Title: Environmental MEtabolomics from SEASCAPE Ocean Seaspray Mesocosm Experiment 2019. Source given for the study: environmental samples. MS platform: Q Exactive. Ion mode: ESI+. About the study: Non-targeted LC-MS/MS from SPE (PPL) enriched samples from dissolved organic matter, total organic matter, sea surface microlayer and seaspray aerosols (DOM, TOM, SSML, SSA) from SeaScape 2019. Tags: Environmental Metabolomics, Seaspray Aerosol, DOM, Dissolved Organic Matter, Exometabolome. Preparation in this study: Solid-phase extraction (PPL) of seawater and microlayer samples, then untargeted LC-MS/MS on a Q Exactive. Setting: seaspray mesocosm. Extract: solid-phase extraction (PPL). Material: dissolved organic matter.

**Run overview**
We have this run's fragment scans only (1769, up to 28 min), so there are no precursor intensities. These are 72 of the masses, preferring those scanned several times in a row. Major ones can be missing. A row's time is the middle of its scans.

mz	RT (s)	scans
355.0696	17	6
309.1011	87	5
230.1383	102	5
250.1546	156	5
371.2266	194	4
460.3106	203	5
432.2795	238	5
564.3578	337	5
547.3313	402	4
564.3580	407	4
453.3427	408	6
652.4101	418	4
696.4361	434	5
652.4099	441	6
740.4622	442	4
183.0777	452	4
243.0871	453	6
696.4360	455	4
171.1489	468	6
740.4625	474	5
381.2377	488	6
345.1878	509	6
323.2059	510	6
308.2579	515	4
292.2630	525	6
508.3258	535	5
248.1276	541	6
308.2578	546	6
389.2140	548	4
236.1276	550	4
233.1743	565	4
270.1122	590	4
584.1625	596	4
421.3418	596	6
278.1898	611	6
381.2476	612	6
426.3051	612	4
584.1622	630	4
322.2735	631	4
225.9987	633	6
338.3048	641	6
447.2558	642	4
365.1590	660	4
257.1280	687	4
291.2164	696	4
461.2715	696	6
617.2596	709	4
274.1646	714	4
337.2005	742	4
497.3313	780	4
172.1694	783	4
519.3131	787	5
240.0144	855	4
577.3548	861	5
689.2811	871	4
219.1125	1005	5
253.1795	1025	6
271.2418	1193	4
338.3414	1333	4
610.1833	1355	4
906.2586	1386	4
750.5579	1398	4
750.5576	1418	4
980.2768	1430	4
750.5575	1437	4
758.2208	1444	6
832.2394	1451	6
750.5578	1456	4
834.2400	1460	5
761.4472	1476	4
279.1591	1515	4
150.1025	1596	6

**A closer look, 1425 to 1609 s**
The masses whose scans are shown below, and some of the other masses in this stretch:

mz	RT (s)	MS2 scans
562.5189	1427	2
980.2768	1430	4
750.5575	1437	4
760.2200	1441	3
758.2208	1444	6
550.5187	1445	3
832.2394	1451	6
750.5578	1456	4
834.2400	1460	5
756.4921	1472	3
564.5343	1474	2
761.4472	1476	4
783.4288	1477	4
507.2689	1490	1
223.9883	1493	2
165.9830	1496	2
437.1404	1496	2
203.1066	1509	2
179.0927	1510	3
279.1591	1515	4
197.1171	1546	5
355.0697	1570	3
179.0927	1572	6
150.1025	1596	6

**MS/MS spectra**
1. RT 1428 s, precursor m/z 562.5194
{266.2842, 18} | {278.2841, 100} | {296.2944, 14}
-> Likely formula C36H67NO3 ([M+H]+, ion C36H68NO3+). Estimated probability 0.96. Likely class: Fatty Acyls.
Fragment ions:
  m/z 296.2944 C19H38NO+
  m/z 278.2841 C19H36N+
  m/z 266.2842 C18H36N+

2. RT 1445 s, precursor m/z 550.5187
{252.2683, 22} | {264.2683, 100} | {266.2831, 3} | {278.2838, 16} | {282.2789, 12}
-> Lipid: Cer 18:1;O2/17:1 (C35H67NO3, [M+H]+).
Fragment ions:
  m/z 282.2789 C18H36NO+
  m/z 278.2838 C19H36N+
  m/z 264.2683 C18H34N+
  m/z 252.2683 C17H34N+

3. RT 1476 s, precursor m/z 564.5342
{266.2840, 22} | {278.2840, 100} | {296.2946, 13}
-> Likely formula C36H69NO3 ([M+H]+, ion C36H70NO3+). Estimated probability 0.96. Likely class: Sphingolipids.
Fragment ions:
  m/z 296.2946 C19H38NO+
  m/z 278.2840 C19H36N+
  m/z 266.2840 C18H36N+

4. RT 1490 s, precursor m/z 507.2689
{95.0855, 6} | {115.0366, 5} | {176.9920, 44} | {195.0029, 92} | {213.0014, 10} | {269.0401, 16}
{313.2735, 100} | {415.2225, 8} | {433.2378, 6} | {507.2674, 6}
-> Lipid LPG 16:0 (C22H45O9P, [M+Na]+); chains and positions are not fixed. Estimated probability 0.91.
Fragment ions:
  m/z 507.2674 C22H45NaO9P+ precursor
  m/z 415.2225 C21H36O6P+
  m/z 313.2735 C19H37O3+ (loss of C3H8NaO6P)
  m/z 195.0029 C3H9NaO6P+
  m/z 176.9920 C3H7NaO5P+
  m/z 115.0366 C3H8NaO3+
  m/z 95.0855 C7H11+

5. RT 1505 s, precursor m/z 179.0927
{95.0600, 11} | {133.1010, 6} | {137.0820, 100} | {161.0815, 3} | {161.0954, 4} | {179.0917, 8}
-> Ion formula C8H11N4O+; adduct and structure open. Estimated probability 1.00.
Fragment ions:
  m/z 179.0917 C8H11N4O+ precursor
  m/z 137.0820 C6H9N4+ (loss of C2H2O)
  m/z 95.0600 C5H7N2+ (loss of C3H4N2O)

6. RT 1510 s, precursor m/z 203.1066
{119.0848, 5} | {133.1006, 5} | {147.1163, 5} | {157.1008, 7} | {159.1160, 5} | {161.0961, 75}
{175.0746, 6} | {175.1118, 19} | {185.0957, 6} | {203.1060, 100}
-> Ion formula C13H15O2+; adduct and structure open. Estimated probability 1.00.
Fragment ions:
  m/z 203.1060 C13H15O2+ precursor
  m/z 185.0957 C13H13O+ (loss of H2O)
  m/z 175.1118 C12H15O+ (loss of CO)
  m/z 175.0746 C11H11O2+ (loss of C2H4)
  m/z 161.0961 C11H13O+ (loss of C2H2O)
  m/z 159.1160 C12H15+ (loss of CO2)
  m/z 157.1008 C12H13+ (loss of CH2O2)
  m/z 147.1163 C11H15+ (loss of C2O2)
  m/z 133.1006 C10H13+ (loss of C3H2O2)
  m/z 119.0848 C9H11+ (loss of C4H4O2)

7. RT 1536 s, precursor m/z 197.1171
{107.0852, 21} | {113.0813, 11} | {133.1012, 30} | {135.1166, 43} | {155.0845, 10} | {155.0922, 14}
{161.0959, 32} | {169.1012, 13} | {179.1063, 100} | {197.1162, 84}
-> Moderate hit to Loliolide, CC1(C)CC(O)CC2(C)OC(=O)C=C12; C11H16O3 as [M+H]+. The formula is firmer than the structure. (Organoheterocyclic compounds > Benzofurans).
Fragment ions:
  m/z 197.1162 C11H17O3+ precursor
  m/z 179.1063 C11H15O2+ (loss of H2O)
  m/z 161.0959 C11H13O+ (loss of 2 H2O)
  m/z 135.1166 C10H15+ (loss of CH2O3)
  m/z 133.1012 C10H13+ (loss of CH2O2 + H2O)
  m/z 107.0852 C8H11+ (loss of C3H6O3)

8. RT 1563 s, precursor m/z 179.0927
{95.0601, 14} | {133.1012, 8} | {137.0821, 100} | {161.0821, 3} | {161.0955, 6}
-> Ion formula C8H11N4O+; adduct and structure open. Estimated probability 1.00.
Fragment ions:
  m/z 137.0821 C6H9N4+ (loss of C2H2O)
  m/z 95.0601 C5H7N2+ (loss of C3H4N2O)

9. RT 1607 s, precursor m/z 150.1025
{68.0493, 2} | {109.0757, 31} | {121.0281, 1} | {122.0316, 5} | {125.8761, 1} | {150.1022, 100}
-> Ion formula C8H12N3+; adduct and structure open. Estimated probability 0.99.
Fragment ions:
  m/z 150.1022 C8H12N3+ precursor
  m/z 109.0757 C6H9N2+ (loss of C2H3N)
  m/z 68.0493 C4H6N+ (loss of C4H6N2)

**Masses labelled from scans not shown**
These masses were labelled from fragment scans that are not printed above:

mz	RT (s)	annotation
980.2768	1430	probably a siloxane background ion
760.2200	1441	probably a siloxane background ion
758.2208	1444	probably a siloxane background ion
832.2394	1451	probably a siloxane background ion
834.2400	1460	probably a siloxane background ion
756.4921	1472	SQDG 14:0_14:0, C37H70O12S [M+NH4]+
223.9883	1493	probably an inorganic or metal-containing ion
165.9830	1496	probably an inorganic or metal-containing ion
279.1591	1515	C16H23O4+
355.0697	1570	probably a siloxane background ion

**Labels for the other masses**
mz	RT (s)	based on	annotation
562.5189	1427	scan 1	probably C36H67NO3 [M+H]+
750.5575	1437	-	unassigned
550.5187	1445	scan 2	Cer 18:1;O2/17:1, C35H67NO3 [M+H]+
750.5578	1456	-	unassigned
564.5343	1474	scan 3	probably C36H69NO3 [M+H]+
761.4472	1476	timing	probably [M+Na]+ of the molecule that gives 756.4921 (SQDG 14:0_14:0)
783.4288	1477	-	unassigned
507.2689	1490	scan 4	LPG 16:0, C22H45O9P [M+Na]+
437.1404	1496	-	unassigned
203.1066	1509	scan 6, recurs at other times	C13H15O2+ (perhaps background, or a peak's tail)
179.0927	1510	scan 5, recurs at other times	C8H11N4O+ (perhaps background, or a peak's tail)
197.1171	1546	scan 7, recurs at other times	tentatively Loliolide or an isomer, C11H16O3 [M+H]+ (perhaps background, or a peak's tail)
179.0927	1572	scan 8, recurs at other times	C8H11N4O+ (perhaps background, or a peak's tail)
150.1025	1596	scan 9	C8H12N3+

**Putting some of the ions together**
- At 1472 s, 2 masses probably come from one molecule, SQDG 14:0_14:0 (C37H70O12S): 756.4921 [M+NH4]+ and 761.4472 [M+Na]+.